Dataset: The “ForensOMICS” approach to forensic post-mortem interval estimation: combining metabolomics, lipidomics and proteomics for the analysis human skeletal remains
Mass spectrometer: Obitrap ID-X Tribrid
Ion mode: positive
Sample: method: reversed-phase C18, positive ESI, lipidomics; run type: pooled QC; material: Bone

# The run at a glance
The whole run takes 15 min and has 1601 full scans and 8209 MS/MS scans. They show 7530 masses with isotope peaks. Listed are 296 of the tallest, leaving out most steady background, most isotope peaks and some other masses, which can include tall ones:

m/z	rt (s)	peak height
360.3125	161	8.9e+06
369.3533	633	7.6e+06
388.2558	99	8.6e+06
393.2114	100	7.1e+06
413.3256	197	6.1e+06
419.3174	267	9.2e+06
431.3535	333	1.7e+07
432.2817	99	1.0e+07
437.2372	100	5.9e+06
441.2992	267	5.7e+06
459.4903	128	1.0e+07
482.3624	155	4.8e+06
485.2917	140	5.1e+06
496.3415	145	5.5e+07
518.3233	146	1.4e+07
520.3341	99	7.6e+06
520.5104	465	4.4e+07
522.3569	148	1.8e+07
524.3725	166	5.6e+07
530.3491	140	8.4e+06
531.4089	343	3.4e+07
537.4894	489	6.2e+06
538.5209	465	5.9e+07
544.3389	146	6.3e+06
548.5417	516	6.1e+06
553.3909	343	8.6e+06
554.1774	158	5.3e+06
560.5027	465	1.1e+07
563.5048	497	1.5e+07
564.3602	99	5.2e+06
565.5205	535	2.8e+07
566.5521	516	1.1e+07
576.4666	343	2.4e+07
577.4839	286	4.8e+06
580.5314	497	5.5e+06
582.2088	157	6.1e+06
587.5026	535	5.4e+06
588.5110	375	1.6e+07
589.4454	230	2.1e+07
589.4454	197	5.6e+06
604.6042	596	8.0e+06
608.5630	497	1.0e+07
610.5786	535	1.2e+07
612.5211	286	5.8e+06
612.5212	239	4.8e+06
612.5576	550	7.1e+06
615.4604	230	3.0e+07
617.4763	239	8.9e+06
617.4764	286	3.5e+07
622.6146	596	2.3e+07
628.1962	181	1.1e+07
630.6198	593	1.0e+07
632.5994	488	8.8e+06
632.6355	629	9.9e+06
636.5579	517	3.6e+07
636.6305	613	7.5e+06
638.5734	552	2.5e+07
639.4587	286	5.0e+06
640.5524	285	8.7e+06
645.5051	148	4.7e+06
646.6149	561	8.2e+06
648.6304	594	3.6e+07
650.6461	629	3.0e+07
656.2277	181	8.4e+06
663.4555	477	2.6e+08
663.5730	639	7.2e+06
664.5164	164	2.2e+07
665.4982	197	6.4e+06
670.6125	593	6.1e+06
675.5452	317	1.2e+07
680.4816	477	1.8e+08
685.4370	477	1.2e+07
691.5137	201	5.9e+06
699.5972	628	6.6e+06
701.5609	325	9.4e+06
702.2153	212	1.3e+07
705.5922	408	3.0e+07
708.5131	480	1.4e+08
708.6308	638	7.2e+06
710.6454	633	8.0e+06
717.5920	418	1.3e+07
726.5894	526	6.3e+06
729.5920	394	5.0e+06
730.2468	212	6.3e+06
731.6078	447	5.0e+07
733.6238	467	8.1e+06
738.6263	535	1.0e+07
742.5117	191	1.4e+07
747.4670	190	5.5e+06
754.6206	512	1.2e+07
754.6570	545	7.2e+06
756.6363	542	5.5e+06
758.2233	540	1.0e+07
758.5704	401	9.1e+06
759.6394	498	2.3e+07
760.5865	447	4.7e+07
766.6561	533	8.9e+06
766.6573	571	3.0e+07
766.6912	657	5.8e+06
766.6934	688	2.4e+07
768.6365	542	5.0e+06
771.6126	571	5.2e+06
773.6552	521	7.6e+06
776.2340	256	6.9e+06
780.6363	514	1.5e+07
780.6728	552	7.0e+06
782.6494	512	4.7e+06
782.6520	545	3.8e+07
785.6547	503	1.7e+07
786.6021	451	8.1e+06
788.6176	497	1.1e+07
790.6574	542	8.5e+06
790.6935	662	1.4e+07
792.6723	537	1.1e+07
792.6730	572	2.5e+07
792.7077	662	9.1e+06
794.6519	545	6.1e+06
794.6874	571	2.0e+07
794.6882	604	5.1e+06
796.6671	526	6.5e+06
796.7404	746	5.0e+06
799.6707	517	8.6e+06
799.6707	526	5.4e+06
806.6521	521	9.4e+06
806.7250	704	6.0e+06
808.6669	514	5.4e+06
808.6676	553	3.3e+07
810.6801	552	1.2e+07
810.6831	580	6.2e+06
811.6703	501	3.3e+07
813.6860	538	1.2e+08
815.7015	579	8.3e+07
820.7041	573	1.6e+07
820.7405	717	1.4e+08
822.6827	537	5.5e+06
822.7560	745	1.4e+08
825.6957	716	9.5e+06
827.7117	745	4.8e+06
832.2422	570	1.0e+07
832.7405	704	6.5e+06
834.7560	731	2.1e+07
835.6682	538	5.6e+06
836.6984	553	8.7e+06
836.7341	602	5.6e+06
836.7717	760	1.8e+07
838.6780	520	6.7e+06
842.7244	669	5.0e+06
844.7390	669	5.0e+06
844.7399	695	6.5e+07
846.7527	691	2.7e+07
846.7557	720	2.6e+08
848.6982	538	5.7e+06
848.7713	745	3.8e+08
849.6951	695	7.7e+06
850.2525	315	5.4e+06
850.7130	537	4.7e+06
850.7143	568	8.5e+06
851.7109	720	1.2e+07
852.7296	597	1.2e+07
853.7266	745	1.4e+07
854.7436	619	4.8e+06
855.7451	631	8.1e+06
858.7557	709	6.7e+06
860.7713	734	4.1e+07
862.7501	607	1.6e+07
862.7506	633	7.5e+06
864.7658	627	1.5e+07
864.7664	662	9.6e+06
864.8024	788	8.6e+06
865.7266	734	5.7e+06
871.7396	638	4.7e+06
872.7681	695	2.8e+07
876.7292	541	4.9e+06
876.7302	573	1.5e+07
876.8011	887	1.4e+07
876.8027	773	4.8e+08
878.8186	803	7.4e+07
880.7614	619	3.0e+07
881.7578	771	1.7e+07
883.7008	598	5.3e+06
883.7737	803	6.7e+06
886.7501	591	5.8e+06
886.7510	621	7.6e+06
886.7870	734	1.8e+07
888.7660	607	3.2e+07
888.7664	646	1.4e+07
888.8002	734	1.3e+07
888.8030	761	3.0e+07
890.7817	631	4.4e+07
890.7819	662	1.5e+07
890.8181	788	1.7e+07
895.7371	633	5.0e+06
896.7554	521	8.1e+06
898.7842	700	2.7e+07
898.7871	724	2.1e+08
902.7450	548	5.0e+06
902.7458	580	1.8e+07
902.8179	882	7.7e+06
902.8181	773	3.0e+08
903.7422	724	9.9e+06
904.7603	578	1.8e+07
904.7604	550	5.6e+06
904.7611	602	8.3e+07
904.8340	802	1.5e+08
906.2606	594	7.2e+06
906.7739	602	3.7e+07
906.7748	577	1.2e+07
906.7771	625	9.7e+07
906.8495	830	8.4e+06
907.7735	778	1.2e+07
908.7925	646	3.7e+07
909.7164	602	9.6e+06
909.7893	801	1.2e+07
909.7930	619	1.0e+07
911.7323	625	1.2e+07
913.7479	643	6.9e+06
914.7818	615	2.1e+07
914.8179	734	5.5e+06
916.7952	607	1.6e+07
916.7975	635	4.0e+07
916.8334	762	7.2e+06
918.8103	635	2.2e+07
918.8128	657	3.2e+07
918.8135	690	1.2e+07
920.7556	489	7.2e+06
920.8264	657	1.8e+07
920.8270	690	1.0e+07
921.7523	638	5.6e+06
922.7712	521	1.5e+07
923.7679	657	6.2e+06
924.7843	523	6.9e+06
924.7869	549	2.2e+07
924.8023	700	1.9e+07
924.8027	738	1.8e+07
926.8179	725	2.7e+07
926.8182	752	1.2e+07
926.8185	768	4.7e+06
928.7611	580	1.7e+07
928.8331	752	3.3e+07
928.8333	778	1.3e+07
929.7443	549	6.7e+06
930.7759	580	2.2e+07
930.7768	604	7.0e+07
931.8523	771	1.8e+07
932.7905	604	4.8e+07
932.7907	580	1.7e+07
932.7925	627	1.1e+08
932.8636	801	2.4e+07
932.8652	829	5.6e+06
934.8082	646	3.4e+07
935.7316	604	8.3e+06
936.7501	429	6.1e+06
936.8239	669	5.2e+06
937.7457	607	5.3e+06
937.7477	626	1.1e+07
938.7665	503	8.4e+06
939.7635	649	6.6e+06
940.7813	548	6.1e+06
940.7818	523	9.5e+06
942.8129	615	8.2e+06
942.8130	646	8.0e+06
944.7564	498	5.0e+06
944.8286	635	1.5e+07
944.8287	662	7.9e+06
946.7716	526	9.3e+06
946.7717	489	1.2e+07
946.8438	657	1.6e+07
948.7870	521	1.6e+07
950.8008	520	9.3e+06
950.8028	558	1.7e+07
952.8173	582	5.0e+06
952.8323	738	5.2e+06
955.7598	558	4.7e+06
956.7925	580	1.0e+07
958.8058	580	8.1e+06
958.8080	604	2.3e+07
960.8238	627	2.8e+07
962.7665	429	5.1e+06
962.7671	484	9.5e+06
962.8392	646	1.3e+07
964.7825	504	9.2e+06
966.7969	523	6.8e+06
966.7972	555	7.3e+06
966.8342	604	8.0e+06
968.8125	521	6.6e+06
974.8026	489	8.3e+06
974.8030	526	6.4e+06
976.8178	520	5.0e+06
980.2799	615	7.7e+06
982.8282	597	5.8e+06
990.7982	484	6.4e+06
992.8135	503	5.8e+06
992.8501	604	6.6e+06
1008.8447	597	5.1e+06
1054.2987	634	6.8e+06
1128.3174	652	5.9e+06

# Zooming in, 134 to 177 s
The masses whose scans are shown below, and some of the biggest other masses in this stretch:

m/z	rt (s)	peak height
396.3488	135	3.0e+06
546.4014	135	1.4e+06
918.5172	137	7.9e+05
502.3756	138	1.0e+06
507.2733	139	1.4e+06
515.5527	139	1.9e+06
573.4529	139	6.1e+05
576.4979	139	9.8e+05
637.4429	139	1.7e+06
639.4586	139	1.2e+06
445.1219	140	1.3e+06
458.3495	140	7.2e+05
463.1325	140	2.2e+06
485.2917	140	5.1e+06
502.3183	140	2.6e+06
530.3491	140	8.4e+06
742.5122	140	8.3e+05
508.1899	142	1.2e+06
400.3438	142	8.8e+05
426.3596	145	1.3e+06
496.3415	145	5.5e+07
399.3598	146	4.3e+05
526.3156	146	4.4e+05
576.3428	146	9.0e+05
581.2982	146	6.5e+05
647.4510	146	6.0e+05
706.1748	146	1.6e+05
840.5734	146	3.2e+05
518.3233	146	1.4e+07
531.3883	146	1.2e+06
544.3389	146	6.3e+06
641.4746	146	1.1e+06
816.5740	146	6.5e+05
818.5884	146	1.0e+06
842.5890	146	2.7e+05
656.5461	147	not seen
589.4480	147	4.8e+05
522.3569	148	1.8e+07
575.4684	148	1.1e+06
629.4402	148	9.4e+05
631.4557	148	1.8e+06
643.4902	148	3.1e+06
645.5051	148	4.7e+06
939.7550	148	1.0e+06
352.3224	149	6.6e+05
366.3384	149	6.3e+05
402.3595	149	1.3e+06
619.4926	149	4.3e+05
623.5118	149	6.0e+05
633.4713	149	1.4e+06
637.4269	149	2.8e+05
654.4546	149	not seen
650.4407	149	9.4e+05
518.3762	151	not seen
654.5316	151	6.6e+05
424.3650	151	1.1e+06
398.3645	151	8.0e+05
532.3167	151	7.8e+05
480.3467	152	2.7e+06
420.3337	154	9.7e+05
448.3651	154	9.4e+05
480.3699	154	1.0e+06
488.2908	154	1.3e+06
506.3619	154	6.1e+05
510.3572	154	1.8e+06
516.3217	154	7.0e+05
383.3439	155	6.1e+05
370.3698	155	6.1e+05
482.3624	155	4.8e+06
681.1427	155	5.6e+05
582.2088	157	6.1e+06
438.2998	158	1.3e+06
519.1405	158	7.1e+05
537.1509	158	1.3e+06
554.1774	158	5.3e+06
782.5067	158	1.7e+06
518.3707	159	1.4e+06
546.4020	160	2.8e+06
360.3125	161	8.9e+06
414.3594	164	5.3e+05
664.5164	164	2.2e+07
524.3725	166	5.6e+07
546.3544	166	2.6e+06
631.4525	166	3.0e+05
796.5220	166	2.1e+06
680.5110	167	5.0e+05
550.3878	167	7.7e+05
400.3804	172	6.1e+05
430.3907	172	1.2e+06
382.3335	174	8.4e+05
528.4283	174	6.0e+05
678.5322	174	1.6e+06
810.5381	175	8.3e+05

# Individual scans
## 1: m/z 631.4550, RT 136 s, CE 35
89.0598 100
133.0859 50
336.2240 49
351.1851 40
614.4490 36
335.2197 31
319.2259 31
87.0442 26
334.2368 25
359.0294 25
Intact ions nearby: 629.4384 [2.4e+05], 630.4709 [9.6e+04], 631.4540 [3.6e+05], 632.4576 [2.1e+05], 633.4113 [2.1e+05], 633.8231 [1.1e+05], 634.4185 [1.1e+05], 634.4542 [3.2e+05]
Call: Low-mass fragments fit 89.0598 C4H9O2+, 87.0442 C4H7O2+. Possible markers: 89.0598 (polyethylene glycol unit).

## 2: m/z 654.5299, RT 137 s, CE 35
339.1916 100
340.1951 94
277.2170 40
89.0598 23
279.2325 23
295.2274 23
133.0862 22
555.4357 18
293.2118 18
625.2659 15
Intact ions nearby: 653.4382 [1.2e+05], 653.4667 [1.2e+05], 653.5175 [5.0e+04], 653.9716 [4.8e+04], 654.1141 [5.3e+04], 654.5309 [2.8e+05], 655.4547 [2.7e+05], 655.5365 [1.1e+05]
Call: Low-mass fragments fit 89.0598 C4H9O2+. Possible markers: 89.0598 (polyethylene glycol unit).

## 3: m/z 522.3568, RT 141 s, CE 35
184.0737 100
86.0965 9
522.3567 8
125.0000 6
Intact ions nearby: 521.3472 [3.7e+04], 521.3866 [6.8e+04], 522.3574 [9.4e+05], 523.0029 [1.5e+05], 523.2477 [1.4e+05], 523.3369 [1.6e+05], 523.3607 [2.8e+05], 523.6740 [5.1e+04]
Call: Ion formula C26H53NO7P+; adduct and structure open. Likely class: Glycerophospholipids.
Fragment ions: 86.0965 C5H12N+ | 125.0000 C2H6O4P+ | 184.0737 C5H15NO4P+ | 522.3567 C26H53NO7P+ precursor

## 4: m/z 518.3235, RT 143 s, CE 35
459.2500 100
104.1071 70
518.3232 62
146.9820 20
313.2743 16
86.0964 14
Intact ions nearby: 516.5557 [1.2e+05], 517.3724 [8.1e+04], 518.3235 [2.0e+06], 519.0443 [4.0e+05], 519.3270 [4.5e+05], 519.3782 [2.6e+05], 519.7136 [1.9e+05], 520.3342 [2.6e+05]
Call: LPC 16:0, C24H50NO7P, [M+Na]+ (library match). Belongs to lysophosphatidylcholine.
Fragment ions: 86.0964 C5H12N+ | 104.1071 C5H14NO+ | 146.9820 C2H5NaO4P+ | 313.2743 C19H37O3+ | 459.2500 C21H41NaO7P+ loss of C3H9N | 518.3232 C24H50NNaO7P+ precursor

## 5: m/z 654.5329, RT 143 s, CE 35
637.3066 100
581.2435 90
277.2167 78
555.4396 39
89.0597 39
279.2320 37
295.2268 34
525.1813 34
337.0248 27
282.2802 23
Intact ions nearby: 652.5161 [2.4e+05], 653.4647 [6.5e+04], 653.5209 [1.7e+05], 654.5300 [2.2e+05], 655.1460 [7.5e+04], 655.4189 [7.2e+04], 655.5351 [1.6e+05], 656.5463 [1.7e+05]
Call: Low-mass fragments fit 89.0597 C4H9O2+. Possible markers: 89.0597 (polyethylene glycol unit).

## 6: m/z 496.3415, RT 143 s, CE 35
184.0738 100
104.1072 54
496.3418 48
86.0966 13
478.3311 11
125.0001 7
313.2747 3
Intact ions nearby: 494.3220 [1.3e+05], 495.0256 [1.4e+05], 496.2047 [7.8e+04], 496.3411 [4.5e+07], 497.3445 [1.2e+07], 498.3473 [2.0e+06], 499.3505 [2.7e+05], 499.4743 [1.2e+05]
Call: Appears at about the same time as scan 4, and together they fit one molecule, C24H50NO7P, as [M+Na]+ there and [M+H]+ here. LPC 16:0, C24H50NO7P, [M+H]+; lysophosphatidylcholine by its class-specific fragments.
Fragment ions: 86.0966 C5H12N+ | 104.1072 C5H14NO+ | 125.0001 C2H6O4P+ | 184.0738 C5H15NO4P+ | 478.3311 C24H49NO6P+ loss of H2O | 496.3418 C24H51NO7P+ precursor

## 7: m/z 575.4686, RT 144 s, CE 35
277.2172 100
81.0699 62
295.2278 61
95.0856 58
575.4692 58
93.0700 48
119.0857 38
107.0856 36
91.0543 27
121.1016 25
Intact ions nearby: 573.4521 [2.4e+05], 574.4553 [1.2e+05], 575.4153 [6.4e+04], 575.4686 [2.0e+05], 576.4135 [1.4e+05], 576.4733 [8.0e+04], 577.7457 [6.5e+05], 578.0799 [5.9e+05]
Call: Ion formula probably C36H63O5+.
Fragment ions: 81.0699 C6H9+ | 91.0543 C7H7+ | 93.0700 C7H9+ | 95.0856 C7H11+ | 107.0856 C8H11+ | 119.0857 C9H11+ | 121.1016 C9H13+ | 277.2172 C18H29O2+ | 295.2278 C18H31O3+ | 575.4692 C36H63O5+ precursor

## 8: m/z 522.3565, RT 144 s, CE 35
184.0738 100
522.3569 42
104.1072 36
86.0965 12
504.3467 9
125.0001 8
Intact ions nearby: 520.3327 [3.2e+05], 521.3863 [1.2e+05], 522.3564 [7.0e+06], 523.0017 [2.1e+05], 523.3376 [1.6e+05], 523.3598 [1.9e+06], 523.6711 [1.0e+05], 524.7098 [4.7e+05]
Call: Level 3: LPC 18:1 | C26H52NO7P | [M+H]+.
Fragment ions: 86.0965 C5H12N+ | 104.1072 C5H14NO+ | 125.0001 C2H6O4P+ | 184.0738 C5H15NO4P+ | 504.3467 C26H51NO6P+ loss of H2O | 522.3569 C26H53NO7P+ precursor

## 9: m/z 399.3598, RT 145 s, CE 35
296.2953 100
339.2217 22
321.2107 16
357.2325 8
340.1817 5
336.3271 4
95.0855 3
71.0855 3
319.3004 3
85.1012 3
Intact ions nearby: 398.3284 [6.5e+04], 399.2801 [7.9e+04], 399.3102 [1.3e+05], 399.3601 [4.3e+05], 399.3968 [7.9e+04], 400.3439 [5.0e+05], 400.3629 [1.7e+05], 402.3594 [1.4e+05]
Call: Likely pendecamaine, CCCCCCCCCCCCCCCC(=O)NCCC[N+](C)(C)CC(=O)[O-] or a close isomer (C23H46N2O3, [M+H]+). Likely class: Carboxylic acids and derivatives.
Fragment ions: 296.2953 C19H38NO+ | 336.3271 C22H42NO+ loss of CH5NO2

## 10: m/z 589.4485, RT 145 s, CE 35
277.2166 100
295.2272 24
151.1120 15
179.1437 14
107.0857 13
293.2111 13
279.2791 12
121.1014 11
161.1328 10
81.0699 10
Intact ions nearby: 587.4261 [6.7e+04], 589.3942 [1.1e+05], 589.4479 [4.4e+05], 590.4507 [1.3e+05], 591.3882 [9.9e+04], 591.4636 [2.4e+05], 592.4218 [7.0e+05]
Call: Ion formula C36H61O6+; adduct and structure open.
Fragment ions: 81.0699 C6H9+ | 107.0857 C8H11+ | 121.1014 C9H13+ | 151.1120 C10H15O+ | 161.1328 C12H17+ | 179.1437 C12H19O+ | 277.2166 C18H29O2+ | 293.2111 C18H29O3+ | 295.2272 C18H31O3+

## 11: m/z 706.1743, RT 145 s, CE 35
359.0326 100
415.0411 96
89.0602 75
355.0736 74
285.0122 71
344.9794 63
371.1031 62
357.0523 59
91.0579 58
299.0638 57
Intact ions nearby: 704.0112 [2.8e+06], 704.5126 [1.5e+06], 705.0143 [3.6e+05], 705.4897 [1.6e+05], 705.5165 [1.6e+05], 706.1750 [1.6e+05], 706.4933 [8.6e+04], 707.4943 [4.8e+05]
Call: Reads as siloxane background ion.

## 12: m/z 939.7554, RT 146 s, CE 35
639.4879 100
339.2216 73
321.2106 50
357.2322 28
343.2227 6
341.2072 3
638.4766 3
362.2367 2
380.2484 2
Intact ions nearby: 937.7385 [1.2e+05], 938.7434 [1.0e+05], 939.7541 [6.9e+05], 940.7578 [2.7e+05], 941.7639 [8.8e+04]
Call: A weak lead: PC 46:4, C54H100NO8P, [M+NH4]+. This scan alone may not settle the call.
Fragment ions: 343.2227 C17H31N2O5+ | 357.2322 C25H29N2+ | 639.4879 C36H68N2O5P+

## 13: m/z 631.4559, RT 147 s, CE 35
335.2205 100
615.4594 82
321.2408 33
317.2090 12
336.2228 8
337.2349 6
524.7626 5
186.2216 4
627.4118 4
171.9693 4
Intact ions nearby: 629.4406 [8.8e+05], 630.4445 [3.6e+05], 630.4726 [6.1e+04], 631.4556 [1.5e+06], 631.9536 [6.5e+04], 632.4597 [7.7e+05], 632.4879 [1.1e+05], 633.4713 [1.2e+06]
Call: C36H64NaO7+; most likely C36H64O7 as [M+Na]+. No structure assigned. Likely class: Fatty Acyls. This scan alone may not settle the call.
Fragment ions: 317.2090 C18H30NaO3+ | 321.2408 C18H34NaO3+ | 337.2349 C18H34NaO4+

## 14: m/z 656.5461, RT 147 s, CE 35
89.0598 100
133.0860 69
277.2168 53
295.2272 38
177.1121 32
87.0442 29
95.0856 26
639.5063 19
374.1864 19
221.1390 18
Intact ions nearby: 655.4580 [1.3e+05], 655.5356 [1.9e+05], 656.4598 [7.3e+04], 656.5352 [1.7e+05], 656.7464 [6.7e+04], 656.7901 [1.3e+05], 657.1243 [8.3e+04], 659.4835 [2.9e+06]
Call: Low-mass fragments fit 95.0856 C7H11+, 89.0598 C4H9O2+, 87.0442 C4H7O2+. Possible markers: 89.0598 (polyethylene glycol unit).

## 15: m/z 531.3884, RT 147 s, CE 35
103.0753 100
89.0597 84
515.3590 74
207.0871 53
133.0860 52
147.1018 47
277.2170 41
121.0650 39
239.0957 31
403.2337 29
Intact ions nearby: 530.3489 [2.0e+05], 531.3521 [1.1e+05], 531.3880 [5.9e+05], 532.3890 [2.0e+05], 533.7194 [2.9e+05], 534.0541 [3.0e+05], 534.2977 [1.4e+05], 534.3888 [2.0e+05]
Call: Formula candidates: C29H55O8+, score 0.14. Low-mass fragments fit 147.1018 C7H15O3+, 121.0650 C8H9O+, 103.0753 C5H11O2+, 89.0597 C4H9O2+. Possible markers: 89.0597 (polyethylene glycol unit).

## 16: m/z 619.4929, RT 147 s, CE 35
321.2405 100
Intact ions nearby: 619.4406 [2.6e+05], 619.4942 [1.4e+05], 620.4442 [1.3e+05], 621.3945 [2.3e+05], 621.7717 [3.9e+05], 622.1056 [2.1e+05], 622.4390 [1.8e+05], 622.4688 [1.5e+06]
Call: Ion formula probably C36H68NaO6+. This scan alone may not settle the call. The spectrum may be mixed.
Fragment ions: 321.2405 C18H34NaO3+

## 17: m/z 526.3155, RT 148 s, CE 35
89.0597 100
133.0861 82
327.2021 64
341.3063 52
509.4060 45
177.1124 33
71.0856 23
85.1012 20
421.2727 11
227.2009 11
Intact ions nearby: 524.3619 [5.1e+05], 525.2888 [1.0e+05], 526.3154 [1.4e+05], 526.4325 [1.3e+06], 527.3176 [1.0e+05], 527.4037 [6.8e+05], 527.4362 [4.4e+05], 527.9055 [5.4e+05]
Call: Low-mass fragments fit 89.0597 C4H9O2+, 85.1012 C6H13+, 71.0856 C5H11+. Possible markers: 89.0597 (polyethylene glycol unit). The spectrum may be mixed.

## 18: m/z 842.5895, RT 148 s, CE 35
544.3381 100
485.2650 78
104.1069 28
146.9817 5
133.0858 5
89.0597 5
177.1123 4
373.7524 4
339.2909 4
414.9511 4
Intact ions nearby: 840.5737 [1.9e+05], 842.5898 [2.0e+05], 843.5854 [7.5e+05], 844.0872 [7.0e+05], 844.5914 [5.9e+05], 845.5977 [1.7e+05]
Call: Low-mass fragments fit 104.1069 C5H14NO+. Possible markers: 104.1069 (choline).

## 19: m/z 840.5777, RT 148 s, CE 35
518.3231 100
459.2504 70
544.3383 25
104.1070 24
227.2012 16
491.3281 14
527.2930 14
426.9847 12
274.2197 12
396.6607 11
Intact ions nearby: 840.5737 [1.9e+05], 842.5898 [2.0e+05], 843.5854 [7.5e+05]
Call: Ion formula probably C46H83NO10P+.
Fragment ions: 104.1070 C5H14NO+ | 227.2012 C14H27O2+ | 459.2504 C23H40O7P+ | 491.3281 C29H48O4P+ | 518.3231 C26H49NO7P+ | 544.3383 C28H51NO7P+

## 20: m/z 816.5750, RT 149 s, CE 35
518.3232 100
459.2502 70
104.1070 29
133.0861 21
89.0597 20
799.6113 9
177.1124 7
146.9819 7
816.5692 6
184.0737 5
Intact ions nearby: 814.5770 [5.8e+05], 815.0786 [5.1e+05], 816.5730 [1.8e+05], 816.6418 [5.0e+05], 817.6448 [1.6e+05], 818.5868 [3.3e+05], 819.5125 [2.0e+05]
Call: Low-mass fragments fit 104.1070 C5H14NO+, 89.0597 C4H9O2+. Possible markers: 104.1070 (choline), 89.0597 (polyethylene glycol unit). The spectrum may be mixed.

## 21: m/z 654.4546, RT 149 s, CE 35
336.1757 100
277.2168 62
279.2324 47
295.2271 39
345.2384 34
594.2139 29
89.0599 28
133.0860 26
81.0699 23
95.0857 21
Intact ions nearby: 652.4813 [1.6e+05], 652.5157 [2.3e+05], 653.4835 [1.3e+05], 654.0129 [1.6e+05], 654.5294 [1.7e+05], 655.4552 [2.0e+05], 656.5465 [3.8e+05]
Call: Low-mass fragments fit 95.0857 C7H11+, 89.0599 C4H9O2+, 81.0699 C6H9+. Possible markers: 89.0599 (polyethylene glycol unit).

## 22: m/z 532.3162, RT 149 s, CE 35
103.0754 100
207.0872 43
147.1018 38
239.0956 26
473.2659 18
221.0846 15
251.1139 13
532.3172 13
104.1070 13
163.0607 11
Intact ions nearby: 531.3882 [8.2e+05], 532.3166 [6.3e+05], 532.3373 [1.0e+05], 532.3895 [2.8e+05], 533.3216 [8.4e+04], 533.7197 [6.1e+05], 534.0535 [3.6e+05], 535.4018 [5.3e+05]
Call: Ion formula probably C25H52KNO6P+. Another ion of the same compound would help confirm this.
Fragment ions: 103.0754 C5H11O2+ | 104.1070 C5H14NO+ | 147.1018 C7H15O3+ | 532.3172 C25H52KNO6P+ precursor

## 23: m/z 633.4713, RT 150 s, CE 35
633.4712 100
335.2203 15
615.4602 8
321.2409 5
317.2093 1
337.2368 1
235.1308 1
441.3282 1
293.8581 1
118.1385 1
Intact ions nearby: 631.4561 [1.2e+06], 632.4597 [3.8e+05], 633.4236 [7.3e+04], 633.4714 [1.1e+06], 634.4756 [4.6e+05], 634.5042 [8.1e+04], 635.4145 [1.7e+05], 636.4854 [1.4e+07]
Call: C36H66NaO7+; most likely C36H66O7 as [M+Na]+. No structure assigned.
Fragment ions: 235.1308 C12H20NaO3+ | 317.2093 C18H30NaO3+ | 321.2409 C18H34NaO3+ | 337.2368 C20H33O4+ | 615.4602 C36H64NaO6+ loss of H2O | 633.4712 C36H66NaO7+ precursor

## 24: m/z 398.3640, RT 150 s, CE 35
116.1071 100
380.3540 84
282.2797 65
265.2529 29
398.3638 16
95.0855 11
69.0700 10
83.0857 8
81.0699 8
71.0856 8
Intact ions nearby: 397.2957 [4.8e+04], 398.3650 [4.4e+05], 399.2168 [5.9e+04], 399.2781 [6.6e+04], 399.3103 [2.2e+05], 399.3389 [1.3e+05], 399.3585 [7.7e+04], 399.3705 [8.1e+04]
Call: A weak lead: Cer 24:1;O2, C24H47NO3, [M+H]+.
Fragment ions: 69.0700 C5H9+ | 71.0856 C5H11+ | 81.0699 C6H9+ | 83.0857 C6H11+ | 95.0855 C7H11+ | 116.1071 C6H14NO+ | 265.2529 C18H33O+ | 282.2797 C18H36NO+ | 380.3540 C24H46NO2+ loss of H2O | 398.3638 C24H48NO3+ precursor

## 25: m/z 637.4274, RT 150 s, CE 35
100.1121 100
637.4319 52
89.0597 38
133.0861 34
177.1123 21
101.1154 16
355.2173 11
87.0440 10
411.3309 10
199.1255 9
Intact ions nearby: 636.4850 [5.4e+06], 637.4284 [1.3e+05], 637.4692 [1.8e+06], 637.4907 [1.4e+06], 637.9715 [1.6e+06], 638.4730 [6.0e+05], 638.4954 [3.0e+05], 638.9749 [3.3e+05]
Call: Low-mass fragments fit 100.1121 C6H14N+, 89.0597 C4H9O2+, 87.0440 C4H7O2+. Possible markers: 89.0597 (polyethylene glycol unit). The spectrum may be mixed.

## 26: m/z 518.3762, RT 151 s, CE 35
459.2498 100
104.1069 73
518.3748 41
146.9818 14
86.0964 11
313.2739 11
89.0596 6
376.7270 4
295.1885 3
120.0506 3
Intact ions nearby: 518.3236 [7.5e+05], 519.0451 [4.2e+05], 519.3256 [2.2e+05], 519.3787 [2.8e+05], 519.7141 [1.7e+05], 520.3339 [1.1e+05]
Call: Low-mass fragments fit 104.1069 C5H14NO+, 89.0596 C4H9O2+, 86.0964 C5H12N+. Possible markers: 104.1069 (choline).

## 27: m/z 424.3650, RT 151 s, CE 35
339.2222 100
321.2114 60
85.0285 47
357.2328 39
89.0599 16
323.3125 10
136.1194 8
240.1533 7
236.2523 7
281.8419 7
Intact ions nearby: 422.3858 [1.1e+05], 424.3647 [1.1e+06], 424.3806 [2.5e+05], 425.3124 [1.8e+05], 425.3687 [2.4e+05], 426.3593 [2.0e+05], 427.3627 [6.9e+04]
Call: Ion formula probably C22H50NO6+. This scan alone may not settle the call. Some main peaks are unassigned, so the spectrum may be mixed.

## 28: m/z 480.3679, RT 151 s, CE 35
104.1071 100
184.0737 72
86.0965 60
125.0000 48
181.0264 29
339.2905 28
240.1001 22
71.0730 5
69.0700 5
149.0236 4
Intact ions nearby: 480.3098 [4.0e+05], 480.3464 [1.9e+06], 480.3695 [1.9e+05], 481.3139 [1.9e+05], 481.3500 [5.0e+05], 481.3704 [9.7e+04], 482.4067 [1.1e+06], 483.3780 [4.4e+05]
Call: Low-mass fragments fit 104.1071 C5H14NO+, 86.0965 C5H12N+. Possible markers: 104.1071 (choline). The spectrum may be mixed.

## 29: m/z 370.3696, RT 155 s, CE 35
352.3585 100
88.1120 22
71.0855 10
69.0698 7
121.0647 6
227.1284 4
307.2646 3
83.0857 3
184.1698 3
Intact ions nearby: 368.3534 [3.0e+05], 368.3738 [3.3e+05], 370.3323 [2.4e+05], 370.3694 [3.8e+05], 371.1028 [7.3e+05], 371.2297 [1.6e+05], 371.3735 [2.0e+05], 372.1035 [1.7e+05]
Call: [M+H]+ of 3-hydroxyoctadecanoyl amylamine (C23H47NO2); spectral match. CCCCCCCCCCCCCCCC(O)CC(=O)NCCCCC Chain, branch and double-bond positions are not determined.
Fragment ions: 69.0698 C5H9+ | 71.0855 C5H11+ | 83.0857 C6H11+ | 88.1120 C5H14N+ | 184.1698 C11H22NO+ | 352.3585 C23H46NO+ loss of H2O

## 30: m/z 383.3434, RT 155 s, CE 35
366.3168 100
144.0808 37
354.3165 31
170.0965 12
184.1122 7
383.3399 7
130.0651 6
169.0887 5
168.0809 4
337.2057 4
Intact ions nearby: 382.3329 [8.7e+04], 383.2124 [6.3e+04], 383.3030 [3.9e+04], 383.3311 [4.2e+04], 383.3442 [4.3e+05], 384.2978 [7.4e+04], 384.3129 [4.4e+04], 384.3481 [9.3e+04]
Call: C26H43N2+; most likely C26H42N2 as [M+H]+. No structure assigned.
Fragment ions: 130.0651 C9H8N+ | 144.0808 C10H10N+ | 168.0809 C12H10N+ | 170.0965 C12H12N+ | 184.1122 C13H14N+ | 354.3165 C25H40N+ loss of CH3N | 366.3168 C26H40N+ loss of NH3 | 383.3399 C26H43N2+ precursor
Chance of each structure for C26H42N2 [M+H]+: 50% 1-pentadecyl-2,3,4,9-tetrahydro-1H-pyrido[3,4-b]indole, CCCCCCCCCCCCCCCC1NCCc2c1[nH]c1ccccc21 | 50% other

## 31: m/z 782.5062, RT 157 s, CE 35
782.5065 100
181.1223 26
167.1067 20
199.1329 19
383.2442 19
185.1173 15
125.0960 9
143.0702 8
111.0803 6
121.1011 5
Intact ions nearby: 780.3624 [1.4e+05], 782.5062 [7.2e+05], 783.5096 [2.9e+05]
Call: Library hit: Dinactin; C42H68O12; [M+NH4]+; CCC1CC2CCC(O2)C(C)C(=O)OC(C)CC2CCC(O2)C(C)C(=O)OC(CC)CC2CCC(O2)C(C)C(=O)OC(C)CC2CCC(O2)C(C)C(=O)O1. Belongs to Macrolides and analogues.
Fragment ions: 111.0803 C7H11O+ | 121.1011 C9H13+ | 125.0960 C8H13O+ | 143.0702 C7H11O3+ | 167.1067 C10H15O2+ | 181.1223 C11H17O2+ | 185.1173 C10H17O3+ | 199.1329 C11H19O3+ | 383.2442 C21H35O6+ | 782.5065 C42H72NO12+ precursor

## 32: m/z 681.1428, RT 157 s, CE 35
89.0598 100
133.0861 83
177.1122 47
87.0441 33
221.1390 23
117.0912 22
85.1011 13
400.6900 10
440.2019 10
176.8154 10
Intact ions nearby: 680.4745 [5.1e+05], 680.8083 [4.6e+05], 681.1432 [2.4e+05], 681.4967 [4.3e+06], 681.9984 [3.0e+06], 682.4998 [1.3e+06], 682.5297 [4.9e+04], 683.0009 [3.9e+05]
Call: Low-mass fragments fit 117.0912 C6H13O2+, 89.0598 C4H9O2+, 87.0441 C4H7O2+, 85.1011 C6H13+. Possible markers: 89.0598 (polyethylene glycol unit). The spectrum may be mixed.

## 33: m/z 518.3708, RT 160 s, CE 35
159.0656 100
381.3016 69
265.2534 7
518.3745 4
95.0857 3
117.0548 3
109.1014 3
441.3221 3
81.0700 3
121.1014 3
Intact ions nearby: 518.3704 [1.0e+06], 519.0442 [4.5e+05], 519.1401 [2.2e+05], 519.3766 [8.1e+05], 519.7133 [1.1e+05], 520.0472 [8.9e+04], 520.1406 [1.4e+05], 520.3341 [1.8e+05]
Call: No annotation.

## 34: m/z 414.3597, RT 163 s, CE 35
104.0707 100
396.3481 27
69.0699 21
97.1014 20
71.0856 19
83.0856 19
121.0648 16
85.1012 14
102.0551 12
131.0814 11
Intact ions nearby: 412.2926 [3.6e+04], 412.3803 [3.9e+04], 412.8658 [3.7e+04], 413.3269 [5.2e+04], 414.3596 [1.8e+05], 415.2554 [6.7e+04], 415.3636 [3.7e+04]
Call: Ion formula C24H48NO4+; adduct and structure open. Likely class: Carboxylic acids and derivatives.
Fragment ions: 69.0699 C5H9+ | 71.0856 C5H11+ | 83.0856 C6H11+ | 85.1012 C6H13+ | 97.1014 C7H13+ | 102.0551 C4H8NO2+ | 104.0707 C4H10NO2+ | 121.0648 C8H9O+ | 396.3481 C24H46NO3+ loss of H2O

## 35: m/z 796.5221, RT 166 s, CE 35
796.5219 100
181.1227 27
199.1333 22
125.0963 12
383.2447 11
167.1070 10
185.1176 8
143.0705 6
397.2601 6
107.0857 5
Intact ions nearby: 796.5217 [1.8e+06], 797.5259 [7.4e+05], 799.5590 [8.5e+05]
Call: Trinactin, C43H70O12, [M+NH4]+, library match (level 2). SMILES CCC1CC2CCC(O2)C(C)C(=O)OC(CC)CC2CCC(O2)C(C)C(=O)OC(CC)CC2CCC(O2)C(C)C(=O)OC(C)CC2CCC(O2)C(C)C(=O)O1. Belongs to Phenylpropanoids and polyketides > Macrolides and analogues.
Fragment ions: 107.0857 C8H11+ | 125.0963 C8H13O+ | 143.0705 C7H11O3+ | 167.1070 C10H15O2+ | 181.1227 C11H17O2+ | 185.1176 C10H17O3+ | 199.1333 C11H19O3+ | 383.2447 C21H35O6+ | 397.2601 C22H37O6+ | 796.5219 C43H74NO12+ precursor

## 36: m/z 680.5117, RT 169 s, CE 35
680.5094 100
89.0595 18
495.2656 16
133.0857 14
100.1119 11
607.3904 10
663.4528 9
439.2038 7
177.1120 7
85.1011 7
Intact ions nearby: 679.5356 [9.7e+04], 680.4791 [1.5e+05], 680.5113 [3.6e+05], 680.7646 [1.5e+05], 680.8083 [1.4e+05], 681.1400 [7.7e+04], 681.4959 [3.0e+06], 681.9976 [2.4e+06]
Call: Low-mass fragments fit 100.1119 C6H14N+, 89.0595 C4H9O2+, 85.1011 C6H13+. Possible markers: 89.0595 (polyethylene glycol unit). The spectrum may be mixed.

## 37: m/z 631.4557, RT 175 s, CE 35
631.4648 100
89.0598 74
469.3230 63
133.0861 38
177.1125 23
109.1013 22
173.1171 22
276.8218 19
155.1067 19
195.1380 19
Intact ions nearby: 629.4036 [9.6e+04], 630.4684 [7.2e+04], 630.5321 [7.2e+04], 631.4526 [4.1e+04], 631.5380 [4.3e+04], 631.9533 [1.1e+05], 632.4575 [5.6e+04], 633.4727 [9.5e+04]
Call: Low-mass fragments fit 155.1067 C9H15O2+, 109.1013 C8H13+, 89.0598 C4H9O2+. Possible markers: 89.0598 (polyethylene glycol unit). The spectrum may be mixed.

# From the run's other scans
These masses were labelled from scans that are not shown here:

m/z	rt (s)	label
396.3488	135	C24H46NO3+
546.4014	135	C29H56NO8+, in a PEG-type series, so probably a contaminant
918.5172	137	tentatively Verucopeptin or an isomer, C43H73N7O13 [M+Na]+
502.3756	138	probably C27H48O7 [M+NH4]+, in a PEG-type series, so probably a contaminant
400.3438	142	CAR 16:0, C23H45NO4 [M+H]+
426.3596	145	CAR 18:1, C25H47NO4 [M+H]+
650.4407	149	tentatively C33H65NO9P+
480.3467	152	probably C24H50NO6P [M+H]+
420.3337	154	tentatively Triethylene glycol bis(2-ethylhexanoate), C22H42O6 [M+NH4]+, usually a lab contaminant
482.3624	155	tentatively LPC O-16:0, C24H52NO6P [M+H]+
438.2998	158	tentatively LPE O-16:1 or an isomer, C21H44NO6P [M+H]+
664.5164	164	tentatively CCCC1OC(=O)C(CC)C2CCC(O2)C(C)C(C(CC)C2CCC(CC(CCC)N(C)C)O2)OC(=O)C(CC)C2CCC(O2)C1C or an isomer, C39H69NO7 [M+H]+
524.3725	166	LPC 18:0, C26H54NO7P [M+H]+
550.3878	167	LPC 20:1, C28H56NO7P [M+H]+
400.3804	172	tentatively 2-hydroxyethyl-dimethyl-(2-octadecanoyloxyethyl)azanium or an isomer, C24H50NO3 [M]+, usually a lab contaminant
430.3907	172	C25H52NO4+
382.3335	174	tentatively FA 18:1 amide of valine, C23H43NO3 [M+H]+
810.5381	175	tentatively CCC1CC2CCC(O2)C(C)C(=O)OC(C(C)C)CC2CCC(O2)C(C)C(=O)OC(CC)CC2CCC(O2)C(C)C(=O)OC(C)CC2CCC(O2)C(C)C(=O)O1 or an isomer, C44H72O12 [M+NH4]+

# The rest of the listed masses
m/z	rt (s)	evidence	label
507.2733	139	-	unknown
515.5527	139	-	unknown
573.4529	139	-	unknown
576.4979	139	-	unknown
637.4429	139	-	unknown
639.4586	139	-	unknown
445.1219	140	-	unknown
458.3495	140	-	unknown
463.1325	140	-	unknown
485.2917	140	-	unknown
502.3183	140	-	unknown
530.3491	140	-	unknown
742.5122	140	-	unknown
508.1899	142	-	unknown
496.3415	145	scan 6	LPC 16:0, C24H50NO7P [M+H]+
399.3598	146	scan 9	likely pendecamaine or an isomer, C23H46N2O3 [M+H]+, usually a lab contaminant
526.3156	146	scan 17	unknown
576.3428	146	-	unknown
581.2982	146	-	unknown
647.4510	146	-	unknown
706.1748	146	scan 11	probably a siloxane background ion
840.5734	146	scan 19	tentatively C46H83NO10P+
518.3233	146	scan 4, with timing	probably [M+Na]+ of the molecule that gives 496.3415 (LPC 16:0)
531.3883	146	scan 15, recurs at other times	unknown (perhaps background, or a peak's tail)
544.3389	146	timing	probably [M+Na]+ of the molecule that gives 522.3569 (LPC 18:1)
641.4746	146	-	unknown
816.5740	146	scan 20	unknown
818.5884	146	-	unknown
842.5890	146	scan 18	unknown
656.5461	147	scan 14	unknown
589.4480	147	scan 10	C36H61O6+
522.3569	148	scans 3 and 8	LPC 18:1, C26H52NO7P [M+H]+
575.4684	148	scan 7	tentatively C36H63O5+
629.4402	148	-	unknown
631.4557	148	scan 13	probably C36H64O7 [M+Na]+
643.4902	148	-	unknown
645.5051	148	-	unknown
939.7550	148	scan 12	tentatively PC 46:4, C54H100NO8P [M+NH4]+
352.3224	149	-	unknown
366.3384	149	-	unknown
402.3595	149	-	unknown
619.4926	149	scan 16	tentatively C36H68NaO6+ (the spectrum may be mixed)
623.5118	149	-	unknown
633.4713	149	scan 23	probably C36H66O7 [M+Na]+
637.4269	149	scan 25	unknown
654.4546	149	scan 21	unknown
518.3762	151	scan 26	unknown
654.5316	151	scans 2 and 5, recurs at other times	unknown (perhaps background, or a peak's tail)
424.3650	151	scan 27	tentatively C22H50NO6+ (the spectrum may be mixed)
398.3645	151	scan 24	tentatively Cer 24:1;O2, C24H47NO3 [M+H]+
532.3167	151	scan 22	tentatively C25H52KNO6P+
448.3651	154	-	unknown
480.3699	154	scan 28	unknown
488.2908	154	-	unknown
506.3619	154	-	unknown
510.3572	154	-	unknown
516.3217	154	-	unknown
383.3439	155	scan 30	probably C26H42N2 [M+H]+
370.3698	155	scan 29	putatively 3-hydroxyoctadecanoyl amylamine or an isomer, C23H47NO2 [M+H]+
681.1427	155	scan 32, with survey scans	probably an isotope peak of 680.4751
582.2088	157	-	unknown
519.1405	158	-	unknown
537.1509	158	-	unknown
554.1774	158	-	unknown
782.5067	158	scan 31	putatively Dinactin, C42H68O12 [M+NH4]+
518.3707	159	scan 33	unknown
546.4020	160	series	probably a PEG-type polymer or detergent, one of a series 44.026 Da apart in neutral mass
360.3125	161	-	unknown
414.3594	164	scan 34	C24H48NO4+
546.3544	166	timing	probably [M+Na]+ of the molecule that gives 524.3725 (LPC 18:0)
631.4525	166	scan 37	unknown
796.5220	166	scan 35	putatively Trinactin, C43H70O12 [M+NH4]+
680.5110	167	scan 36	unknown
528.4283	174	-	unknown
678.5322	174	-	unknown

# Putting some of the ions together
- At 145 s, 2 masses probably come from one molecule, LPC 16:0 (C24H50NO7P): 496.3415 [M+H]+ and 518.3233 [M+Na]+.
- At 148 s, 2 masses probably come from one molecule, LPC 18:1 (C26H52NO7P): 522.3569 [M+H]+ and 544.3389 [M+Na]+.
- At 166 s, 2 masses probably come from one molecule, LPC 18:0 (C26H54NO7P): 524.3725 [M+H]+ and 546.3544 [M+Na]+.